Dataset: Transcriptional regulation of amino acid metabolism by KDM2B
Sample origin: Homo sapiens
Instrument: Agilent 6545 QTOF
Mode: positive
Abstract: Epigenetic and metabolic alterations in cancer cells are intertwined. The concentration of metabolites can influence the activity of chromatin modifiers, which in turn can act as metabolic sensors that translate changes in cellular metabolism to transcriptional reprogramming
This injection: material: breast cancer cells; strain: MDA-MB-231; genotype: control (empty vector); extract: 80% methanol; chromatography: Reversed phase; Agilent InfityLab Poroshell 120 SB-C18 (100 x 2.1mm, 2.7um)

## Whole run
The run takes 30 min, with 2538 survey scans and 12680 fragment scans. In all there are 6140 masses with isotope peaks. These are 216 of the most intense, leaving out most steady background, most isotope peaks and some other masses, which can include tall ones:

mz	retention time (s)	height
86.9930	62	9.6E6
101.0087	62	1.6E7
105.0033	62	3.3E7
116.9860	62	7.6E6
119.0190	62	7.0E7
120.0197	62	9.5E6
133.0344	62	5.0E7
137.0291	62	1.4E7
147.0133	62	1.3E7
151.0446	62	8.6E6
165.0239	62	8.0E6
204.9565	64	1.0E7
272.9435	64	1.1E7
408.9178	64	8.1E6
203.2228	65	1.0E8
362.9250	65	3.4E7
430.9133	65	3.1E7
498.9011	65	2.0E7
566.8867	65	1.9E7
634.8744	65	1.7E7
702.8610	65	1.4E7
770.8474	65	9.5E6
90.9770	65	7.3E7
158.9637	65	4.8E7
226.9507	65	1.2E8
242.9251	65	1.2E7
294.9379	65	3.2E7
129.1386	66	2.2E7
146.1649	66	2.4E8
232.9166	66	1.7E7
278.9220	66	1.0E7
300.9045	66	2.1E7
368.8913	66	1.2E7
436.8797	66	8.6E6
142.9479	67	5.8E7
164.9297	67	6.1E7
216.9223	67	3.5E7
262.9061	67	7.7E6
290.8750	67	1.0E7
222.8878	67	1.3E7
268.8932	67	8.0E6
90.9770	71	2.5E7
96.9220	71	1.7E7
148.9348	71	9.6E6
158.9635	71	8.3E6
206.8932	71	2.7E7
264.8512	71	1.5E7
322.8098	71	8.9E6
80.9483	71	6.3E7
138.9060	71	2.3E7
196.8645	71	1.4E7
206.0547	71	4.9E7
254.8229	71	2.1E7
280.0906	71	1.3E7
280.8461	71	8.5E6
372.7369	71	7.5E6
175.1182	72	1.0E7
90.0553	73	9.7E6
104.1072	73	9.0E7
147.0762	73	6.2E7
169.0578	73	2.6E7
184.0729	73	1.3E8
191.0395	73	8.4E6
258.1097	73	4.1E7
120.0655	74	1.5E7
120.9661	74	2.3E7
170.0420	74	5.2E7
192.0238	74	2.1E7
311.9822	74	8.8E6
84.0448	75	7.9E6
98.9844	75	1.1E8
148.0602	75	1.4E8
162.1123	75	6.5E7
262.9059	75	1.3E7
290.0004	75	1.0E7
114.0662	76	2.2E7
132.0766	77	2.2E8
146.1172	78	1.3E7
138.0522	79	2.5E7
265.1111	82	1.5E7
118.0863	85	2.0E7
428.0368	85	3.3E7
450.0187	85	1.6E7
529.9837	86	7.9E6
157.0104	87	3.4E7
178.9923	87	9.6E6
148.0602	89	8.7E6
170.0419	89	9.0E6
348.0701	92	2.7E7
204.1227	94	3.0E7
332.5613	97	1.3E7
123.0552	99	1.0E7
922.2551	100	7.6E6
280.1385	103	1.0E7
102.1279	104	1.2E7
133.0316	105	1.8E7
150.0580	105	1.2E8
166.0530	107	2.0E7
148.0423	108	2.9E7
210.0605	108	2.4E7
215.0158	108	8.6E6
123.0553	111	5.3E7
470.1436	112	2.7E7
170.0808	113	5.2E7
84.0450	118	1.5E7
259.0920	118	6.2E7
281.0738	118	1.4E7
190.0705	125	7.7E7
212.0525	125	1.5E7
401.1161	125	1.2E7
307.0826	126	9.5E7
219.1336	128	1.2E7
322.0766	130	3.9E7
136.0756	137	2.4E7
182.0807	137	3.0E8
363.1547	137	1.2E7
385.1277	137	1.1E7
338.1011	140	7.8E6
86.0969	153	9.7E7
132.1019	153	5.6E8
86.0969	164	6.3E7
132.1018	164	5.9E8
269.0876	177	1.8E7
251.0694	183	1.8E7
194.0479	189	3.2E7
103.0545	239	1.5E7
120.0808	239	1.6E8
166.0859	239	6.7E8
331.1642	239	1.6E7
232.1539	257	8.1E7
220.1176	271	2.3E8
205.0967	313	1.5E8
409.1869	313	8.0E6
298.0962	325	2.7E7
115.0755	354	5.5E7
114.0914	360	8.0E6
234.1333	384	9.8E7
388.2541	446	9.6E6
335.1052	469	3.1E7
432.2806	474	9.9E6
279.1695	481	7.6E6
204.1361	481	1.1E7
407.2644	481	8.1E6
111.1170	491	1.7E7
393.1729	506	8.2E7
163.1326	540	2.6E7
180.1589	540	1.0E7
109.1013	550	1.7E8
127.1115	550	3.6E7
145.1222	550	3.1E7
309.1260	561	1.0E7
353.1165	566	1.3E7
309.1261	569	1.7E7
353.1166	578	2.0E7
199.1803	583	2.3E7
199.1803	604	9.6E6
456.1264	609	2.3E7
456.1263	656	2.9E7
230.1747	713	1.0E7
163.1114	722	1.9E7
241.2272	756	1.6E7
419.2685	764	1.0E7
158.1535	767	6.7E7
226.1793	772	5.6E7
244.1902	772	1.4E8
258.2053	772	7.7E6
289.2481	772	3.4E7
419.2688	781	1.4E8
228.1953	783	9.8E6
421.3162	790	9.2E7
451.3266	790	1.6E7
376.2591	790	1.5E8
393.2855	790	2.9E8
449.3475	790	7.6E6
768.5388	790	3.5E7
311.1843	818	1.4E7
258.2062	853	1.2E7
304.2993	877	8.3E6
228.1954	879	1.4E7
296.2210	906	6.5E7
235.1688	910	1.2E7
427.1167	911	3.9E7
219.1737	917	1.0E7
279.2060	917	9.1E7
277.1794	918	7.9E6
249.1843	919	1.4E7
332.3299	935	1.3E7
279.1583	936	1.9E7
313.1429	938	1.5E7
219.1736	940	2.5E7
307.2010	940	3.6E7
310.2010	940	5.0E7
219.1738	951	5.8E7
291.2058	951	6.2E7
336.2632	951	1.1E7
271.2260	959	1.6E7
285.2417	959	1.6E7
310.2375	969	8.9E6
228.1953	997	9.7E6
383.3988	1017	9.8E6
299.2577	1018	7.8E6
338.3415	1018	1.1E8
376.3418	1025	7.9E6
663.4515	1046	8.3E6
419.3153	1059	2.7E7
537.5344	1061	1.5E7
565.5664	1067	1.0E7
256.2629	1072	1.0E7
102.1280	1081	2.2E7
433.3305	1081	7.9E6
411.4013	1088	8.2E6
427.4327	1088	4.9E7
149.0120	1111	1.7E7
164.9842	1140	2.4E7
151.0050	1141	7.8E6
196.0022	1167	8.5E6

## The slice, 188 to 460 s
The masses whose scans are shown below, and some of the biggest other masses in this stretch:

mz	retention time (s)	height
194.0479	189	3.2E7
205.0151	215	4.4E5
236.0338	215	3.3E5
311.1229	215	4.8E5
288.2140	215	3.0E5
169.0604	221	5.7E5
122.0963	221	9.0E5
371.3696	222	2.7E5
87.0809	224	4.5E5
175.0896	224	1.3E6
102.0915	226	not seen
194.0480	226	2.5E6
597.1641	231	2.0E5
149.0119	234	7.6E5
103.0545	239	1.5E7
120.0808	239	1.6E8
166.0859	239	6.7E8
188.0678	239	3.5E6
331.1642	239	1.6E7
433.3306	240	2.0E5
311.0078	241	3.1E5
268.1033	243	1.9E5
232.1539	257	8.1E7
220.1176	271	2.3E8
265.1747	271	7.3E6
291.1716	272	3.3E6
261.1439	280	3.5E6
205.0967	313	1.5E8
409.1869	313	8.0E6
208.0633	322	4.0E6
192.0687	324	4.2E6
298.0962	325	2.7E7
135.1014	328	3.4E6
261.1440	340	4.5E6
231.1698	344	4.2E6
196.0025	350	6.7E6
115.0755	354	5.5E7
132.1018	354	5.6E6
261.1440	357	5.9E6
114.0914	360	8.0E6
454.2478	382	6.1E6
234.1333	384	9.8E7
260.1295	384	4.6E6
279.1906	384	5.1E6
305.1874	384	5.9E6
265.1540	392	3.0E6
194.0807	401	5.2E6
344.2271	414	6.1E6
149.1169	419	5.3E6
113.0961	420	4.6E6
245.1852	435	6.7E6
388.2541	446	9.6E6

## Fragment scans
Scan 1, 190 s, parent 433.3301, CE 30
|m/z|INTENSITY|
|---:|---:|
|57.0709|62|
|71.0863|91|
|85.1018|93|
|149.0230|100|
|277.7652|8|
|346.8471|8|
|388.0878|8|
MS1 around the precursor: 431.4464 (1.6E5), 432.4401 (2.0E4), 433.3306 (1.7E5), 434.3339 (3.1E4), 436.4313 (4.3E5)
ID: Tentative composition C27H45O4+. This spectrum alone may not be enough to confirm it. Estimated probability 0.80.

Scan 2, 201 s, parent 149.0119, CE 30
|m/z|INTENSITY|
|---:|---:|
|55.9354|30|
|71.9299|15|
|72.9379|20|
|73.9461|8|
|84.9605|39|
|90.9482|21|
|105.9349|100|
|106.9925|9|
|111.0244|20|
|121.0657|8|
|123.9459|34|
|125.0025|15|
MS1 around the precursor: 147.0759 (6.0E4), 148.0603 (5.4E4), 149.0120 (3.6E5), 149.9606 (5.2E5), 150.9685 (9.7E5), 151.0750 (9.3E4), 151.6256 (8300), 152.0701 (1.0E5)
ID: Reads as inorganic or metal-containing ion. Estimated probability 0.80.

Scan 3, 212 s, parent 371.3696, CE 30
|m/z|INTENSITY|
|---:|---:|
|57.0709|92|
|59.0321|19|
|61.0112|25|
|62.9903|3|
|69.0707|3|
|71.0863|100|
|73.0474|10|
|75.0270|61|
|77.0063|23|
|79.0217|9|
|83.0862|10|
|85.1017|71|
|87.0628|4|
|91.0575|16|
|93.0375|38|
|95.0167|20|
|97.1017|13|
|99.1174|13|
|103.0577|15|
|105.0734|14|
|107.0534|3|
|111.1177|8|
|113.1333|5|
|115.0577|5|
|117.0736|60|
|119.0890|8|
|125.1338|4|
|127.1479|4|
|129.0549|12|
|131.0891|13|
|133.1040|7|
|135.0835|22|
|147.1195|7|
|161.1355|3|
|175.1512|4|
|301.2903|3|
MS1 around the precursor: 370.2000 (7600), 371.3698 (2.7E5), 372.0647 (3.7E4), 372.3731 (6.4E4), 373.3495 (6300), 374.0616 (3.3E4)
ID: Fragments with one fitting formula: 129.0549 C6H9O3+, 99.1174 C7H15+, 97.1017 C7H13+, 85.1017 C6H13+, 83.0862 C6H11+.

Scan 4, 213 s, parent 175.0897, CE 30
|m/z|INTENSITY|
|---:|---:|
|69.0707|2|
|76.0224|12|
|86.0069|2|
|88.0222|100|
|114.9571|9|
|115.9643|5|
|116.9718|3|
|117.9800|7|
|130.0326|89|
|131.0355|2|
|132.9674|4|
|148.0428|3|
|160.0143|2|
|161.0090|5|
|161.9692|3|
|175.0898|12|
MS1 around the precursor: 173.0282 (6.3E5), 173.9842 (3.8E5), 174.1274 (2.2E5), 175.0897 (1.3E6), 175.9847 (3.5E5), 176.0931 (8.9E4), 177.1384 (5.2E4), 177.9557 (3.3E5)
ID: Precursor loses C2H7N to 130.0326. Assigned product ions: 130.0326 C5H8NOS+, 88.0222 C3H6NS+, 76.0224 C2H6NS+. C7H15N2OS+; most likely C7H14N2OS as [M+H]+. No structure assigned. Estimated probability 0.89.
Structure candidates for C7H14N2OS [M+H]+, most likely first:
- 0.37 N,N-dimethylmorpholine-4-carbothioamide, CN(C)C(=S)N1CCOCC1
- 0.63 other

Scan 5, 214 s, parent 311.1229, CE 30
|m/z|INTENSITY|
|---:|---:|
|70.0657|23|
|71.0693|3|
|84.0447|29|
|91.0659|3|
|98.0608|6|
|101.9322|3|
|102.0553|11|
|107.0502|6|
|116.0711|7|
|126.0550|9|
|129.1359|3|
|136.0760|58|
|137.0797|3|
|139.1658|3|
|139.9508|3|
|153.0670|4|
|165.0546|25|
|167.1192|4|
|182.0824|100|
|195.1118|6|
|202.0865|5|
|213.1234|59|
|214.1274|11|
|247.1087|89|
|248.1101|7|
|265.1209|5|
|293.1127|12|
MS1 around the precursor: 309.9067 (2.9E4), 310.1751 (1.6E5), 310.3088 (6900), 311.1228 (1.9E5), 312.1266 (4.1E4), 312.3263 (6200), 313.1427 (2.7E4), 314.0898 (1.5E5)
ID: Precursor loses CH2O2 + H2O to 247.1087, C5H7NO3 to 182.0824. Fragments: 247.1087 C13H15N2O3+, 213.1234 C10H17N2O3+, 182.0824 C9H12NO3+, 165.0546 C9H9O3+, 136.0760 C8H10NO+, 84.0447 C4H6NO+. Likely alpha-Glutamyl-Tyrosine, NC(CCC(=O)O)C(=O)NC(Cc1ccc(O)cc1)C(=O)O or a close isomer (C14H18N2O6, [M+H]+). Estimated probability 0.73.

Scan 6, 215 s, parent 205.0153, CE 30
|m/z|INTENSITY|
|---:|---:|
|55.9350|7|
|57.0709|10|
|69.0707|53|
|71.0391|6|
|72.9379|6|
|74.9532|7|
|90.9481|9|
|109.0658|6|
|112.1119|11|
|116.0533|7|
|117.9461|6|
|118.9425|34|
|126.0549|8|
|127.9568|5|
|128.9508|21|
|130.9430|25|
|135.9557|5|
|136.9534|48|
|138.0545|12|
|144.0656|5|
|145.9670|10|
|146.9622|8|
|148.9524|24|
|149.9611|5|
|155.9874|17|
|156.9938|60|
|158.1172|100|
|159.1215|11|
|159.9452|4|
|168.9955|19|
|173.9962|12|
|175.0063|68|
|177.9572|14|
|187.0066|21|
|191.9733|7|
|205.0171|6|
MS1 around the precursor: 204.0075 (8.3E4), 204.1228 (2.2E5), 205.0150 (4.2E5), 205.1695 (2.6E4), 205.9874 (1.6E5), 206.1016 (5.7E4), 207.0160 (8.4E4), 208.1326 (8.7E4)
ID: Precursor loses H2O to 187.0066, CH2O to 175.0063, 2 H2O to 168.9955, C5H8 to 136.9534. Fragments with one fitting formula: 126.0549 C6H8NO2+.

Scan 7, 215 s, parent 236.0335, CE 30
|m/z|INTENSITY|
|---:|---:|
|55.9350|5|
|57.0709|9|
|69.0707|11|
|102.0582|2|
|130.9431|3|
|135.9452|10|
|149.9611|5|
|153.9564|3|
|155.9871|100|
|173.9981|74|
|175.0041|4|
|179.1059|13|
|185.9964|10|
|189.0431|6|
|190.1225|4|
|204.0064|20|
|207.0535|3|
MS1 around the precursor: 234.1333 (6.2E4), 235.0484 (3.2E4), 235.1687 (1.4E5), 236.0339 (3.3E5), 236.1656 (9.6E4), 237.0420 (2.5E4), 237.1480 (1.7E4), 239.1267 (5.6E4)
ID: Probably not a sample metabolite as such: iron adduct ion, FeC8H15NO2Na+. Estimated probability 0.57.

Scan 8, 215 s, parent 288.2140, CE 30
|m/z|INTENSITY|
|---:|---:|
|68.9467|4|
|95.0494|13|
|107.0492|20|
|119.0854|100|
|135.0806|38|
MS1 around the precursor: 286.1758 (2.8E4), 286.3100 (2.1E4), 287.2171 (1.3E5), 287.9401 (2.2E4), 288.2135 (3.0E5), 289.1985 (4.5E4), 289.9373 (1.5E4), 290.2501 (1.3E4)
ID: No annotation.

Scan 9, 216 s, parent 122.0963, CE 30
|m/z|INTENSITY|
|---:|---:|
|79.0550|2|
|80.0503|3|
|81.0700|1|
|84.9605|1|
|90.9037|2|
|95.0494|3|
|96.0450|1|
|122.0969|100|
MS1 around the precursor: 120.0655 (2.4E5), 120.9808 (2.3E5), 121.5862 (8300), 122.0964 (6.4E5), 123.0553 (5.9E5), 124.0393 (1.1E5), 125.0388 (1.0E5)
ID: Assigned product ions: 81.0700 C6H9+, 80.0503 C5H6N+, 79.0550 C6H7+. Composition C8H12N+; not identified further. Estimated probability 0.99.

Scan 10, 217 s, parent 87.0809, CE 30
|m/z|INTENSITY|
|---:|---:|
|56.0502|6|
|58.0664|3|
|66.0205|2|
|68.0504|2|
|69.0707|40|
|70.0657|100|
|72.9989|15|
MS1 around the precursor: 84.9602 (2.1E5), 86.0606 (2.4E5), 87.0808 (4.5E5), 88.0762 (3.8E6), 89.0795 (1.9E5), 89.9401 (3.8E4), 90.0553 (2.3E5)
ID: Precursor loses H2O to 69.0707.

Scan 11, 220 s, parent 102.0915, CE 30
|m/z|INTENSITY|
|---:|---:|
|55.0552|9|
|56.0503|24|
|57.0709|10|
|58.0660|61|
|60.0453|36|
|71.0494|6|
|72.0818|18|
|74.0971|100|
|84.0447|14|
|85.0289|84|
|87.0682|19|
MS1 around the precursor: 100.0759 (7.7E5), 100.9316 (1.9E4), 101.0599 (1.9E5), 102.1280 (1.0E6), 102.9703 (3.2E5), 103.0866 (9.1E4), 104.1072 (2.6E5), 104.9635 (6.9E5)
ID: Fragments: 74.0971 C4H12N+, 58.0660 C3H8N+. Composition C5H12NO+; not identified further. Estimated probability 0.93.

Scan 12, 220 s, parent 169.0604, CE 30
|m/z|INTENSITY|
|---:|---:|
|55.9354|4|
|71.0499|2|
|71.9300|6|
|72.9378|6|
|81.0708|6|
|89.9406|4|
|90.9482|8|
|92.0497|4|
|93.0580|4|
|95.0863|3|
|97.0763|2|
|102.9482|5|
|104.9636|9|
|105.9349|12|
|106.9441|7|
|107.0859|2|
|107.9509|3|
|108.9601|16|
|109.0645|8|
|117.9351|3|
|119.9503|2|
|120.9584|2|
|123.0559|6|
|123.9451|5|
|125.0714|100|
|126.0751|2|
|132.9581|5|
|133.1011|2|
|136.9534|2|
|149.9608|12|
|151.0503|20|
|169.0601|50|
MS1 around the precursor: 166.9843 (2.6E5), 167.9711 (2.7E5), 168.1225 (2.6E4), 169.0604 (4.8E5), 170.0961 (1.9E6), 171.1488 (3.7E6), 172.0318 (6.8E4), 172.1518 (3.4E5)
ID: Precursor loses H2O to 151.0503, CO2 to 125.0714. C7H9N2O3+; most likely C7H8N2O3 as [M+H]+. No structure assigned. Estimated probability 0.84.

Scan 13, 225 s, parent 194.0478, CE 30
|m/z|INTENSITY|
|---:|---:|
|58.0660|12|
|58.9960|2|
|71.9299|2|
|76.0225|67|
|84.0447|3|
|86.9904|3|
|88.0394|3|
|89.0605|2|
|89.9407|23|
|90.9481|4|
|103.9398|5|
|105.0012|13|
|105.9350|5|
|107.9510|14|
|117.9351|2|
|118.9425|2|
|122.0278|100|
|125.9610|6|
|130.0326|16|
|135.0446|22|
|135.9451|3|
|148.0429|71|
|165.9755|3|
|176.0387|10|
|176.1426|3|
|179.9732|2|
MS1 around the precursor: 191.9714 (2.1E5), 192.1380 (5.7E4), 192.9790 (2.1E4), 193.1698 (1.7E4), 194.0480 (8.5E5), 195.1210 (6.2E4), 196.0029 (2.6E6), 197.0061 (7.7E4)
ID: Assigned product ions: 148.0429 C5H10NO2S+, 130.0326 C5H8NOS+, 122.0278 C3H8NO2S+, 76.0225 C2H6NS+. C6H12NO4S+; most likely C6H11NO4S as [M+H]+. No structure assigned. Estimated probability 0.99.
Structure candidates for C6H11NO4S [M+H]+, most likely first:
- 0.44 Lactoylcysteine, CC(O)C(=O)NC(CS)C(=O)O
- 0.07 O=C(CCO)NC(CS)C(=O)O
- 0.49 other

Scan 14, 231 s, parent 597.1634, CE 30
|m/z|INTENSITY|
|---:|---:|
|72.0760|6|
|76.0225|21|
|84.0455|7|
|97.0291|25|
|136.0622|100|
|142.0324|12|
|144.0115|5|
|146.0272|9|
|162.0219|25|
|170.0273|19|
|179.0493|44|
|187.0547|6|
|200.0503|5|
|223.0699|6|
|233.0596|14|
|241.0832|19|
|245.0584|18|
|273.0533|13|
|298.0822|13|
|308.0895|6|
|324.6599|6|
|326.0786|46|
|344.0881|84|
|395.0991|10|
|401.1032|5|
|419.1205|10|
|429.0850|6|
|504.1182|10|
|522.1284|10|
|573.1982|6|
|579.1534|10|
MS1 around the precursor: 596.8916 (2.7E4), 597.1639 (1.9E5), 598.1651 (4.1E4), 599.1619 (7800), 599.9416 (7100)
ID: Fragments with one fitting formula: 136.0622 C5H6N5+, 97.0291 C5H5O2+. Commonly read as 136.0622 (protonated adenine), though other structures fit. Ranked ion formulas (unconfirmed): C27H24F3N8O3S+, score 0.50; C21H26FN10O8S+, score 0.50.

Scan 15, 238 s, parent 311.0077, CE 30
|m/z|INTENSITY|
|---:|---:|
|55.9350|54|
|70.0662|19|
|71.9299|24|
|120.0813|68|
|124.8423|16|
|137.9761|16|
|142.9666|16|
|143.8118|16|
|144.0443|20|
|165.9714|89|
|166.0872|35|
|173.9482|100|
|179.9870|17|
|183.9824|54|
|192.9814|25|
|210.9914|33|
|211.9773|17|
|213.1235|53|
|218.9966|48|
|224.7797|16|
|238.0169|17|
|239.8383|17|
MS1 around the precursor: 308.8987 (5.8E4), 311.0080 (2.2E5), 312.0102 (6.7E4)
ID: No annotation.

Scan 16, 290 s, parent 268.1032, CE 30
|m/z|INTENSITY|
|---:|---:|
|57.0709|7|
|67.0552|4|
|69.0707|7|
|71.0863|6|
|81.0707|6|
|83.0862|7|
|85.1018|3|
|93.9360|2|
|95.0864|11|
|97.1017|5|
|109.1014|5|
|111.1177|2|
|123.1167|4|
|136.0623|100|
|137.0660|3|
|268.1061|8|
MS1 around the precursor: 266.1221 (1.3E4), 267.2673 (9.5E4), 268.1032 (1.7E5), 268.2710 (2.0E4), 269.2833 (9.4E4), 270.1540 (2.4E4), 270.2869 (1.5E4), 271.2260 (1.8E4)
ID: Precursor loses C5H8O4 to 136.0623. Fragment formulas: 136.0623 C5H6N5+, 95.0864 C7H11+, 83.0862 C6H11+, 81.0707 C6H9+, 69.0707 C5H9+, 57.0709 C4H9+. Likely Adenosine, Nc1ncnc2c1ncn2C1OC(CO)C(O)C1O or a close isomer (C10H13N5O4, [M+H]+). Estimated probability 0.79.
Structure candidates for C10H13N5O4 [M+H]+, most likely first:
- 0.40 Adenosine, Nc1ncnc2c1ncn2C1OC(CO)C(O)C1O
- 0.60 other

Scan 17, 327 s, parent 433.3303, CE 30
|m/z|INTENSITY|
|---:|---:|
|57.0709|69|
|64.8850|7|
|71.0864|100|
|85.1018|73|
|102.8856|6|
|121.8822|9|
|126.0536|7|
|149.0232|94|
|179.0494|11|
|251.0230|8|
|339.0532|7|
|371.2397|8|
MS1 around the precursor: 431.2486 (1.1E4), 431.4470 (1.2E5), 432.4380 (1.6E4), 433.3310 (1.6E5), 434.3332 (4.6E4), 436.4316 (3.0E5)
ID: C27H45O4+; most likely C27H44O4 as [M+H]+. No structure assigned. Estimated probability 0.91. Likely class: Benzene and substituted derivatives.
Structure candidates for C27H44O4 [M+H]+, most likely first:
- 0.14 CC(C)CCCCCCCOC(=O)c1ccccc1C(=O)OCCCCCCC(C)C
- 0.09 2-O-decyl 1-O-nonyl benzene-1,2-dicarboxylate, CCCCCCCCCCOC(=O)c1ccccc1C(=O)OCCCCCCCCC
- 0.77 other

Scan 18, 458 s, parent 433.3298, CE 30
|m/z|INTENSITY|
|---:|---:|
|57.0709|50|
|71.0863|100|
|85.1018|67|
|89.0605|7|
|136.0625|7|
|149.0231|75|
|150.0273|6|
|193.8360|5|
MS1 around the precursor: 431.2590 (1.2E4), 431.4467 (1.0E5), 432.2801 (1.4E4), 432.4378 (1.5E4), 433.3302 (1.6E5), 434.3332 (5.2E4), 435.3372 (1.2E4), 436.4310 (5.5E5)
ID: Peaks explained: 149.0231 C8H5O3+, 85.1018 C6H13+, 71.0863 C5H11+. C27H45O4+; most likely C27H44O4 as [M+H]+. No structure assigned. Estimated probability 0.92. Likely class: Benzene and substituted derivatives.
Structure candidates for C27H44O4 [M+H]+, most likely first:
- 0.14 CC(C)CCCCCCCOC(=O)c1ccccc1C(=O)OCCCCCCC(C)C
- 0.09 2-O-decyl 1-O-nonyl benzene-1,2-dicarboxylate, CCCCCCCCCCOC(=O)c1ccccc1C(=O)OCCCCCCCCC
- 0.77 other

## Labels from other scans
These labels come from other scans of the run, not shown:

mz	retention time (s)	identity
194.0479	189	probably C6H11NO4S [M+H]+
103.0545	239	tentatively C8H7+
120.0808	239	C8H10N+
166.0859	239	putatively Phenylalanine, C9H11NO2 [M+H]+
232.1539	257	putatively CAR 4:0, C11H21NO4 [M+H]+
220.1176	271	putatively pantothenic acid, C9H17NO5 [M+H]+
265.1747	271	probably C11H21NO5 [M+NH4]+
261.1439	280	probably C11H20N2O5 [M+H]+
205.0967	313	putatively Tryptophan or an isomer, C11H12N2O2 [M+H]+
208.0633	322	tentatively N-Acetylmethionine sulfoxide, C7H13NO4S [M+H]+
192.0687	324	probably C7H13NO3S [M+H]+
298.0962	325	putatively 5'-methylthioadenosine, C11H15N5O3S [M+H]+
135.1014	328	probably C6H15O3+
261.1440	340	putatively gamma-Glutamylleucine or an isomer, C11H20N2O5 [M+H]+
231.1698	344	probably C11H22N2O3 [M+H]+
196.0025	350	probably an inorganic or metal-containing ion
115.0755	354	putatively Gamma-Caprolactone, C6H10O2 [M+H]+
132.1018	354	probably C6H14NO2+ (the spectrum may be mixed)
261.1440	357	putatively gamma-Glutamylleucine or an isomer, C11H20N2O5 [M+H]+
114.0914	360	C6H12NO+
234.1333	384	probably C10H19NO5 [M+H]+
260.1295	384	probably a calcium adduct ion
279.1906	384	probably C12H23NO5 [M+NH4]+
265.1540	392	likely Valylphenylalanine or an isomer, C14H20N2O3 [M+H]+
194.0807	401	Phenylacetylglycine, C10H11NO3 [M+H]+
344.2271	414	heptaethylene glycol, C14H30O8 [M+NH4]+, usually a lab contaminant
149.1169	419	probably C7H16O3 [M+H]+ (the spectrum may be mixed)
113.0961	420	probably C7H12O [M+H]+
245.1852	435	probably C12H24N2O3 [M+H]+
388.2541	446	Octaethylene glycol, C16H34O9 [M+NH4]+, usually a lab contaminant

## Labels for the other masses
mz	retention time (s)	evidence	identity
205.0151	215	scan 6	unassigned
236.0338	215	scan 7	probably an iron adduct ion
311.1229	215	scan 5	likely alpha-Glutamyl-Tyrosine or an isomer, C14H18N2O6 [M+H]+
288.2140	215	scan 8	unassigned
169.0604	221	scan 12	probably C7H8N2O3 [M+H]+
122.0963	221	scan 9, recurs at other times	C8H12N+ (perhaps background, or a peak's tail)
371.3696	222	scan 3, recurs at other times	unassigned (perhaps background, or a peak's tail)
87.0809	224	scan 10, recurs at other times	unassigned (perhaps background, or a peak's tail)
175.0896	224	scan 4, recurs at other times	probably C7H14N2OS [M+H]+ (perhaps background, or a peak's tail)
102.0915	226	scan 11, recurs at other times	C5H12NO+ (not in the survey scan, so doubtful) (perhaps background, or a peak's tail)
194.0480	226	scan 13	probably C6H11NO4S [M+H]+
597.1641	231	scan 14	unassigned
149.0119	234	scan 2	probably an inorganic or metal-containing ion
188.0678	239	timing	probably [M+Na]+ of the molecule that gives 166.0859 (putatively Phenylalanine)
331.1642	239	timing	probably [2M+H]+ of the molecule that gives 166.0859 (putatively Phenylalanine)
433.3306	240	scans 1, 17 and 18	probably C27H44O4 [M+H]+
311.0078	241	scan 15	unassigned
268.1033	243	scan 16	likely Adenosine or an isomer, C10H13N5O4 [M+H]+
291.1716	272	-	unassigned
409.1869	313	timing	probably [2M+H]+ of the molecule that gives 205.0967 (putatively Tryptophan or an isomer)
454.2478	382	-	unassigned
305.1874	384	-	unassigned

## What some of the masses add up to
- At 239 s, 3 masses probably come from one molecule, putatively Phenylalanine (C9H11NO2): 166.0859 [M+H]+, 188.0678 [M+Na]+ and 331.1642 [2M+H]+.
- At 313 s, 2 masses probably come from one molecule, putatively Tryptophan or an isomer (C11H12N2O2): 205.0967 [M+H]+ and 409.1869 [2M+H]+.